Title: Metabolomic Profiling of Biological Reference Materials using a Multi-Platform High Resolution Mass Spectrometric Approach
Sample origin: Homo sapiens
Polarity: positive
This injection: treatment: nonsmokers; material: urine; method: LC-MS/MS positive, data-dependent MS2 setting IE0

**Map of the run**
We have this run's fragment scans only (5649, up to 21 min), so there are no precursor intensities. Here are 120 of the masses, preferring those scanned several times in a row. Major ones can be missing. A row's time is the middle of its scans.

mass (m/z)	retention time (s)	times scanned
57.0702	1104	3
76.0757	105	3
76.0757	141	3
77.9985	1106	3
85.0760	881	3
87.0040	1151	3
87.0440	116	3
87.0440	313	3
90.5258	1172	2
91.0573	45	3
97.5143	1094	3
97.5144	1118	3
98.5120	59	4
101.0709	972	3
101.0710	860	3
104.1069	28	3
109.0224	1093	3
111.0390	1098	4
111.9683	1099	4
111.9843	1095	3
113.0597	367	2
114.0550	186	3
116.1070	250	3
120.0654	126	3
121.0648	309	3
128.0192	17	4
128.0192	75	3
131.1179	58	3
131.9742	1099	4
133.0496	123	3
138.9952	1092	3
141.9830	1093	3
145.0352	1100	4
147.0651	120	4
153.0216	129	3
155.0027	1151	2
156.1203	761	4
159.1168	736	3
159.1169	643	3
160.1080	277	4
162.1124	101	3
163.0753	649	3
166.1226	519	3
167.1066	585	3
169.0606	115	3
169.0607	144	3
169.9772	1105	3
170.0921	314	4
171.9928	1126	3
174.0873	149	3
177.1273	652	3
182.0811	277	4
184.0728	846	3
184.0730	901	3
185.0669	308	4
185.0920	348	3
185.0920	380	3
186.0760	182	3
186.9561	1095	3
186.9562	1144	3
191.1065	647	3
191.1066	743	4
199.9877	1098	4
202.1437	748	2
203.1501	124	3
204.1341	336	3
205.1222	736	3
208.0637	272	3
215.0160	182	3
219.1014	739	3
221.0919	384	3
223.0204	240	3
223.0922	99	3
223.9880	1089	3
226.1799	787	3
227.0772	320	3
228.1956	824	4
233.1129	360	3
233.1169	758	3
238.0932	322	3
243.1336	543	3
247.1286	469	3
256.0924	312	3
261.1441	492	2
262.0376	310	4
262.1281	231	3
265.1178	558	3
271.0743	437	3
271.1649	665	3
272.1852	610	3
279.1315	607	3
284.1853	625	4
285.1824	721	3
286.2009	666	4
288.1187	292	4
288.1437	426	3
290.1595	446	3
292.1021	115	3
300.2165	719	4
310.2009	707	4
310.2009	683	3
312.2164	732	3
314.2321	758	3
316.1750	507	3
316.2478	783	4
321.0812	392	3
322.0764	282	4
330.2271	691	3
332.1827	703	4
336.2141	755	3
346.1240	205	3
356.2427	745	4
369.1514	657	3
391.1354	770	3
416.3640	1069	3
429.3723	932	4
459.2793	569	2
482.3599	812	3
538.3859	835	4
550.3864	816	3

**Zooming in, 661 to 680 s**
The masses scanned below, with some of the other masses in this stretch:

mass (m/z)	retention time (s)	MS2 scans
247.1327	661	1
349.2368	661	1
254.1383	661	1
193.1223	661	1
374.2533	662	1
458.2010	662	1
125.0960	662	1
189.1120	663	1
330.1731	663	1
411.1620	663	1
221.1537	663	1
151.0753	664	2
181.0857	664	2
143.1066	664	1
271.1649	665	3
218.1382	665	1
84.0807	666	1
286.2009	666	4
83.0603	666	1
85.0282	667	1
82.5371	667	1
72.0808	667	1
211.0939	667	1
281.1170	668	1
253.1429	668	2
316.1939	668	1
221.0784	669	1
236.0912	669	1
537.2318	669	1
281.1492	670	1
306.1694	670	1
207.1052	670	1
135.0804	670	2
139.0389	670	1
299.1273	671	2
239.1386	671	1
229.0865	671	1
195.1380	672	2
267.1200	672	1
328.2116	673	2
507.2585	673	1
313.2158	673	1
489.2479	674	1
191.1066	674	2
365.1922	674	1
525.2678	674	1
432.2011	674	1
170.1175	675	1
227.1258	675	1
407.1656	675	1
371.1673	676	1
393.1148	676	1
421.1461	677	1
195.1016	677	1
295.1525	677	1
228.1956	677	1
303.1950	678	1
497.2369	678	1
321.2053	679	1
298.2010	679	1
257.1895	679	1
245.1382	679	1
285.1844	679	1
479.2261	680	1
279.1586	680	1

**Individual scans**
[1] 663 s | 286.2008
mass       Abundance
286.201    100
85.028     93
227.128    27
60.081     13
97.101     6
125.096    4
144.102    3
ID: Composition C15H28NO4+; not identified further. Confidence 1.00.
Annotated peaks:
  60.081 = C3H10N+
  85.028 = C4H5O2+
  97.101 = C7H13+
  125.096 = C8H13O+
  227.128 = C12H19O4+ (loss of C3H9N)
  286.201 = C15H28NO4+ precursor

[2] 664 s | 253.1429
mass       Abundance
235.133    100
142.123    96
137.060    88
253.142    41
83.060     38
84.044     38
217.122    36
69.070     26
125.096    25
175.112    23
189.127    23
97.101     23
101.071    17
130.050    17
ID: Composition C14H21O4+; not identified further. This ion alone may not settle the call. Confidence 0.95.
Annotated peaks:
  69.070 = C5H9+
  97.101 = C7H13+
  125.096 = C8H13O+
  137.060 = C8H9O2+
  175.112 = C12H15O+ (loss of C2H6O3)
  189.127 = C13H17O+ (loss of CH2O2 + H2O)
  217.122 = C14H17O2+ (loss of 2 H2O)
  235.133 = C14H19O3+ (loss of H2O)
  253.142 = C14H21O4+ precursor

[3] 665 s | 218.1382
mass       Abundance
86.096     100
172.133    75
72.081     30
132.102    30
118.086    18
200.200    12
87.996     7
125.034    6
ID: Composition C10H20NO4+; not identified further. Confidence 1.00.
Annotated peaks:
  72.081 = C4H10N+
  86.096 = C5H12N+
  118.086 = C5H12NO2+
  132.102 = C6H14NO2+ (loss of C4H6O2)
  172.133 = C9H18NO2+ (loss of CH2O2)

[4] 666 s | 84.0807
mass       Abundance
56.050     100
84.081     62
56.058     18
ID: Ion C5H10N+, likely [M+H]+ of C5H9N; structure open. A better scan would help confirm this. Confidence 0.91.
Candidates for C5H9N [M+H]+, with the chance of each:
  Pentanenitrile, CCCCC#N: 0.29
  2-Methylbutyronitrile, CCC(C)C#N: 0.05
  1-methyl-1-azaspiro[2.2]pentane, CN1CC12CC2: 0.04
  none of these: 0.62
Annotated peaks:
  56.050 = C3H6N+ (loss of C2H4)
  84.081 = C5H10N+ precursor

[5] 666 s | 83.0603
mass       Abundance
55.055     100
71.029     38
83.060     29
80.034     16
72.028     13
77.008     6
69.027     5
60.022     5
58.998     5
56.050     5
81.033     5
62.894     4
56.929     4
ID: Ion C4H7N2+, likely [M+H]+ of C4H6N2; structure open.

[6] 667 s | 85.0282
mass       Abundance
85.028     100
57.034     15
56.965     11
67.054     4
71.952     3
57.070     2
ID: Ion C4H5O2+, likely [M+H]+ of C4H4O2; structure open.

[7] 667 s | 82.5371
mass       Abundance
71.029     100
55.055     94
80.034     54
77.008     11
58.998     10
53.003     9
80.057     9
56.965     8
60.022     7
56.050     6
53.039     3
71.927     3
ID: Unassigned.

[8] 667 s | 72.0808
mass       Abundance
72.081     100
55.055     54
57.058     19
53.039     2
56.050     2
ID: Ion C4H10N+, likely [M+H]+ of C4H9N; structure open. Confidence 0.92.
Candidates, with the chance of each:
  Pyrrolidine, C1CCNC1 as [M+H]+: 0.19
  1-amino-2-methylpropan-2-ol, CC(C)(O)CN as [M+H-H2O]+: 0.05
  none of these: 0.76
Annotated peaks:
  55.055 = C4H7+ (loss of NH3)
  72.081 = C4H10N+ precursor

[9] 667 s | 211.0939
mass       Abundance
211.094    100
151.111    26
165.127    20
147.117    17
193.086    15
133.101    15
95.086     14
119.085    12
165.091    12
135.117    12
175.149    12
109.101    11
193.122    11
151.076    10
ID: Ion C9H16NaO4+, likely [M+Na]+ of C9H16O4; structure open.

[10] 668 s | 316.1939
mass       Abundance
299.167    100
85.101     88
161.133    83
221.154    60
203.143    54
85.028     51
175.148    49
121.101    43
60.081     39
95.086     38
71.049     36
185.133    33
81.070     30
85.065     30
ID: Ion formula probably C16H30NO3S+. Confidence 0.78.
Annotated peaks:
  71.049 = C4H7O+
  81.070 = C6H9+
  85.028 = C4H5O2+
  85.065 = C5H9O+
  85.101 = C6H13+
  95.086 = C7H11+
  121.101 = C9H13+
  161.133 = C12H17+
  175.148 = C13H19+
  185.133 = C14H17+
  203.143 = C14H19O+
  221.154 = C14H21O2+
  299.167 = C16H27O3S+ (loss of NH3)

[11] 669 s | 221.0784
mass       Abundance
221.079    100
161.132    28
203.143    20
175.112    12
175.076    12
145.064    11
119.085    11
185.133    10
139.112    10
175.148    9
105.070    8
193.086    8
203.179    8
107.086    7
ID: Ion C10H14NaO4+, likely [M+Na]+ of C10H14O4; structure open.

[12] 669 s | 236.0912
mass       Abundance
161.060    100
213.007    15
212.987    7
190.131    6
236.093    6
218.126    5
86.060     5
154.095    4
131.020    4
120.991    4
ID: Ion formula probably C12H14NO4+. Confidence 0.65.
Annotated peaks:
  86.060 = C4H8NO+
  161.060 = C10H9O2+ (loss of C2H5NO2)
  236.093 = C12H14NO4+ precursor

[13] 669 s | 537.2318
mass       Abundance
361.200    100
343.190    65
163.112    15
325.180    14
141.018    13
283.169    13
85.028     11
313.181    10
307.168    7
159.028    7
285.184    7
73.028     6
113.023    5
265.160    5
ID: Ion formula probably C27H37O11+. Confidence 0.52.
Candidates for C27H36O11 [M+H]+, with the chance of each:
  Aldosterone 18-glucuronide, CC12CCC(=O)C=C1CCC1C2C2CC3(C(OC4OC(C(=O)O)C(O)C(O)C4O)O2)C(C(=O)CO)CCC13: 0.08
  CC12CCC(=O)C=C1CCC1C2C(=O)CC2(C)C1CCC2(O)C(=O)COC1OC(C(=O)O)C(O)C(O)C1O (in silico): 0.05
  none of these: 0.87
Annotated peaks:
  73.028 = C3H5O2+
  85.028 = C4H5O2+
  113.023 = C5H5O3+
  141.018 = C6H5O4+
  159.028 = C6H7O5+
  163.112 = C11H15O+
  265.160 = C19H21O+
  283.169 = C19H23O2+
  325.180 = C21H25O3+
  343.190 = C21H27O4+
  361.200 = C21H29O5+

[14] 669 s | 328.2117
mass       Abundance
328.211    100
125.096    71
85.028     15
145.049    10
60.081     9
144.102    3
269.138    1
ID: Ion formula probably C17H30NO5+. Confidence 0.66.
Annotated peaks:
  60.081 = C3H10N+
  85.028 = C4H5O2+
  125.096 = C8H13O+
  145.049 = C6H9O4+
  328.211 = C17H30NO5+ precursor

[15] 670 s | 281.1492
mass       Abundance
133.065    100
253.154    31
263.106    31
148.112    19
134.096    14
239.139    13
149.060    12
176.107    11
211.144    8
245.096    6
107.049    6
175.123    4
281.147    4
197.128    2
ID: Ion formula probably C14H21N2O4+. Confidence 0.90.
Annotated peaks:
  107.049 = C7H7O+
  133.065 = C9H9O+
  134.096 = C9H12N+
  148.112 = C10H14N+
  149.060 = C9H9O2+
  175.123 = C11H15N2+
  176.107 = C11H14NO+
  211.144 = C11H19N2O2+ (loss of C3H2O2)
  239.139 = C12H19N2O3+ (loss of C2H2O)
  253.154 = C13H21N2O3+ (loss of CO)
  281.147 = C14H21N2O4+ precursor

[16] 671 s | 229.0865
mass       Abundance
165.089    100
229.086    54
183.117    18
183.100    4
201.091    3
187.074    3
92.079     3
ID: Ion C9H18NaO3S+, likely [M+Na]+ of C9H18O3S; structure open. This ion alone may not settle the call. Confidence 0.90.
Annotated peaks:
  165.089 = C8H14NaO2+ (loss of CH4OS)
  183.100 = C8H16NaO3+ (loss of CH2S)
  229.086 = C9H18NaO3S+ precursor

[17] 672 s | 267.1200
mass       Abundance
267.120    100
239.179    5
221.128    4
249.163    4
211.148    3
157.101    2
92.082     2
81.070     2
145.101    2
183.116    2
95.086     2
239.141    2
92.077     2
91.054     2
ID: Composition C12H20NaO5+; not identified further. This ion alone may not settle the call.

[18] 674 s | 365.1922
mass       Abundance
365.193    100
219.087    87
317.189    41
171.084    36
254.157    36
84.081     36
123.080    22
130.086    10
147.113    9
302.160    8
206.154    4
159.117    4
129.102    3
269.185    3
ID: Ion C16H33N2O3S2+, likely [M+H]+ of C16H32N2O3S2; structure open. Confidence 0.77.
Candidates for C16H32N2O3S2 [M+H]+, with the chance of each:
  CSCCC(CCCCC(=O)NCCCCC(N)C(=O)O)SC (in silico): 0.18
  none of these: 0.82
Annotated peaks:
  84.081 = C5H10N+
  123.080 = C8H11O+
  130.086 = C6H12NO2+
  147.113 = C6H15N2O2+
  159.117 = C12H15+
  171.084 = C9H15OS+
  206.154 = C13H20NO+
  219.087 = C10H19OS2+
  254.157 = C14H24NOS+
  302.160 = C15H28NOS2+ (loss of CH5NO2)
  317.189 = C15H29N2O3S+ (loss of CH4S)
  365.193 = C16H33N2O3S2+ precursor

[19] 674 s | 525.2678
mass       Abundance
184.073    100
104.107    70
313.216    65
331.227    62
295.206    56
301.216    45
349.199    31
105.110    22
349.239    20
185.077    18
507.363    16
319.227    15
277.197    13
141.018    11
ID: Fragments with one fitting formula: 141.018 C6H5O4+, 104.107 C5H14NO+. Commonly read as 104.107 (choline), though other structures fit.

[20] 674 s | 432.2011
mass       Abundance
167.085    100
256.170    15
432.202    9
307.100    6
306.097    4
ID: Likely Diphenhydramine N-glucuronide, C[N+](C)(CCOC(c1ccccc1)c1ccccc1)C1OC(C(=O)O)C(O)C(O)C1O (C23H30NO7, [M]+). Confidence 0.77.
Candidates for C23H30NO7 [M]+, with the chance of each:
  Diphenhydramine N-glucuronide, C[N+](C)(CCOC(c1ccccc1)c1ccccc1)C1OC(C(=O)O)C(O)C(O)C1O: 0.77
  none of these: 0.23
Annotated peaks:
  167.085 = C13H11+
  256.170 = C17H22NO+
  432.202 = C23H30NO7+ precursor

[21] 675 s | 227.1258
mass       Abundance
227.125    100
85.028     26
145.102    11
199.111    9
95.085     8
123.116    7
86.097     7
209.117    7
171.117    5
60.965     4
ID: Fragments with one fitting formula: 123.116 C9H15+, 95.085 C7H11+, 86.097 C5H12N+, 85.028 C4H5O2+. Commonly read as 86.097 (leucine or isoleucine immonium), though other structures fit.

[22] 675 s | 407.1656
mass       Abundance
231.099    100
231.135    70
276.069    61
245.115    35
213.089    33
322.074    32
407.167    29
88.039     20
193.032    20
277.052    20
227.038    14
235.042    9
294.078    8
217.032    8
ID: Fragments with one fitting formula: 88.039 C3H6NO2+.

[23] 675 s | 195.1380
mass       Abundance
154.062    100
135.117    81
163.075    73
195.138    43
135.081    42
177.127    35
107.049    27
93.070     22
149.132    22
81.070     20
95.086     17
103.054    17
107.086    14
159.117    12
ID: Composition C12H19O2+; not identified further. Confidence 1.00.
Annotated peaks:
  81.070 = C6H9+
  93.070 = C7H9+
  95.086 = C7H11+
  103.054 = C8H7+
  107.049 = C7H7O+ (loss of C5H12O)
  107.086 = C8H11+ (loss of C4H8O2)
  135.081 = C9H11O+ (loss of C3H8O)
  135.117 = C10H15+ (loss of C2H4O2)
  149.132 = C11H17+ (loss of CH2O2)
  159.117 = C12H15+ (loss of 2 H2O)
  177.127 = C12H17O+ (loss of H2O)
  195.138 = C12H19O2+ precursor

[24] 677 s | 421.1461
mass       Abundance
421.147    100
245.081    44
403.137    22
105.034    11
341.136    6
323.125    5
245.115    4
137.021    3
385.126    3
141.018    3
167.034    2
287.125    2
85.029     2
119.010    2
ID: Ion formula probably C19H26NaO9+. Confidence 0.85.
Annotated peaks:
  85.029 = C4H5O2+
  105.034 = C7H5O+
  119.010 = C5H4NaO2+
  137.021 = C5H6NaO3+
  141.018 = C6H5O4+
  167.034 = C8H7O4+
  245.081 = C14H13O4+
  245.115 = C13H18NaO3+
  287.125 = C15H20NaO4+
  341.136 = C18H22NaO5+ (loss of CH4O4)
  403.137 = C19H24NaO8+ (loss of H2O)
  421.147 = C19H26NaO9+ precursor

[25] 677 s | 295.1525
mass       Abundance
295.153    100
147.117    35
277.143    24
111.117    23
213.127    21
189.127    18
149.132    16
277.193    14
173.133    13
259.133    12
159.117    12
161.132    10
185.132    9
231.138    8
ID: Mass differences fit H2O to 277.143, 2 H2O to 259.133. Fragments with one fitting formula: 161.132 C12H17+, 159.117 C12H15+, 149.132 C11H17+, 147.117 C11H15+, 111.117 C8H15+. Tentative formulas, best first: C15H20N4NaO+, score 0.13.

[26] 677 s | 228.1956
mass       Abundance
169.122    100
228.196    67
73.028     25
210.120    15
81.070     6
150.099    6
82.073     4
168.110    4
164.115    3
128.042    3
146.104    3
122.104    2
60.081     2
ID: Ion formula probably C13H26NO2+. The call may need more than this one scan. Confidence 0.84.
Annotated peaks:
  73.028 = C3H5O2+
  81.070 = C6H9+
  169.122 = C10H17O2+ (loss of C3H9N)
  228.196 = C13H26NO2+ precursor

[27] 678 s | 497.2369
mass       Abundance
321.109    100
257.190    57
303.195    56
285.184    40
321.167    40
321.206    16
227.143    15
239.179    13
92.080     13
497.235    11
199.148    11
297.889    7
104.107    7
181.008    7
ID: Ion C25H37O10+, likely [M+H]+ of C25H36O10; structure open. This ion alone may not settle the call. Confidence 0.87.
Annotated peaks:
  199.148 = C15H19+
  227.143 = C16H19O+
  239.179 = C18H23+
  257.190 = C18H25O+
  285.184 = C19H25O2+
  303.195 = C19H27O3+
  321.206 = C19H29O4+
  497.235 = C25H37O10+ precursor

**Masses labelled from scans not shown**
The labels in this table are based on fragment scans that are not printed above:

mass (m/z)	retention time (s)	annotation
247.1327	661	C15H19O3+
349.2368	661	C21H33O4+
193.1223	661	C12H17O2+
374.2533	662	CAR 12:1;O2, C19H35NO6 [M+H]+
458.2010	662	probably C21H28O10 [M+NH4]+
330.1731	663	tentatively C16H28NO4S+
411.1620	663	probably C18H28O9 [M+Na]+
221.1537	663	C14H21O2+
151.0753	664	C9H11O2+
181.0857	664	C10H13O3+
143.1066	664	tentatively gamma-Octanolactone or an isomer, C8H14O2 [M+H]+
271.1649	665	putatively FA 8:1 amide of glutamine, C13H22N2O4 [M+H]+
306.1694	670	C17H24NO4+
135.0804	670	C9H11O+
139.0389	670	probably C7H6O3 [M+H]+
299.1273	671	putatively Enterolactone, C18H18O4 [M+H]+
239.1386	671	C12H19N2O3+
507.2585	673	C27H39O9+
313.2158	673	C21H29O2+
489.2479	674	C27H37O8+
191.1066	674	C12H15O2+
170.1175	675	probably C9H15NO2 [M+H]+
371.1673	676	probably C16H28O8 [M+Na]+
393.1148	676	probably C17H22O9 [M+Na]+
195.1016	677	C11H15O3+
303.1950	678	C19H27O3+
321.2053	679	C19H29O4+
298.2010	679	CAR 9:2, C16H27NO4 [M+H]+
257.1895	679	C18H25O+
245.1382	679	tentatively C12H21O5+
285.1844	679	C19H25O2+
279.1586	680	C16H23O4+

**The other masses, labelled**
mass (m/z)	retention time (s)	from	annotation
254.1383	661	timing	probably [M+H-NH3]+ of the molecule that gives 271.1649 (putatively FA 8:1 amide of glutamine)
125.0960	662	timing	probably [M+H-H2O]+ of the molecule that gives 143.1066 (tentatively gamma-Octanolactone or an isomer)
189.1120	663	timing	probably [M+H]+ of the molecule that gives 211.0939 (C9H16O4)
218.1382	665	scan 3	C10H20NO4+
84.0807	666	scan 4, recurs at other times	probably C5H9N [M+H]+ (perhaps background, or a peak's tail)
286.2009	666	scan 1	C15H28NO4+
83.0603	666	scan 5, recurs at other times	probably C4H6N2 [M+H]+ (perhaps background, or a peak's tail)
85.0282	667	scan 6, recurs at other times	probably C4H4O2 [M+H]+ (perhaps background, or a peak's tail)
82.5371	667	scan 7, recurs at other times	unlabelled (perhaps background, or a peak's tail)
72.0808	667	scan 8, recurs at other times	probably C4H9N [M+H]+ (perhaps background, or a peak's tail)
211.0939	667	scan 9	probably C9H16O4 [M+Na]+
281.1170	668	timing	probably [M+H-H2O]+ of the molecule that gives 299.1273 (putatively Enterolactone)
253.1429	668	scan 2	probably C14H21O4+
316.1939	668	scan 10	tentatively C16H30NO3S+
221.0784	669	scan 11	probably C10H14O4 [M+Na]+
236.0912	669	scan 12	tentatively C12H14NO4+
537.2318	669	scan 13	tentatively C27H37O11+
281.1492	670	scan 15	tentatively C14H21N2O4+
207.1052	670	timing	probably [M+H]+ of the molecule that gives 229.0865 (C9H18O3S)
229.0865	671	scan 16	probably C9H18O3S [M+Na]+
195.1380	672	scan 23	C12H19O2+
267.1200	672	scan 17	probably C12H20NaO5+
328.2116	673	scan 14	tentatively C17H30NO5+
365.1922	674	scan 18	probably C16H32N2O3S2 [M+H]+
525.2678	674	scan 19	unlabelled
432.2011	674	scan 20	likely Diphenhydramine N-glucuronide, C23H30NO7 [M]+
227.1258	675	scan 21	unlabelled
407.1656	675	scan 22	unlabelled
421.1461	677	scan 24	tentatively C19H26NaO9+
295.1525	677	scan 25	unlabelled
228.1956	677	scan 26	tentatively C13H26NO2+
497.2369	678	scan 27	probably C25H36O10 [M+H]+
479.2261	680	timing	probably [M+H-H2O]+ of the molecule that gives 497.2369 (C25H36O10)

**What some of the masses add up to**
- At 664 s, 2 masses probably come from one molecule, tentatively gamma-Octanolactone or an isomer (C8H14O2): 143.1066 [M+H]+ and 125.0960 [M+H-H2O]+.
- At 665 s, 2 masses probably come from one molecule, putatively FA 8:1 amide of glutamine (C13H22N2O4): 271.1649 [M+H]+ and 254.1383 [M+H-NH3]+.
- At 667 s, 2 masses probably come from one molecule, C9H16O4: 211.0939 [M+Na]+ and 189.1120 [M+H]+.
- At 671 s, 2 masses probably come from one molecule, putatively Enterolactone (C18H18O4): 299.1273 [M+H]+ and 281.1170 [M+H-H2O]+.
- At 671 s, 2 masses probably come from one molecule, C9H18O3S: 229.0865 [M+Na]+ and 207.1052 [M+H]+.
- At 678 s, 2 masses probably come from one molecule, C25H36O10: 497.2369 [M+H]+ and 479.2261 [M+H-H2O]+.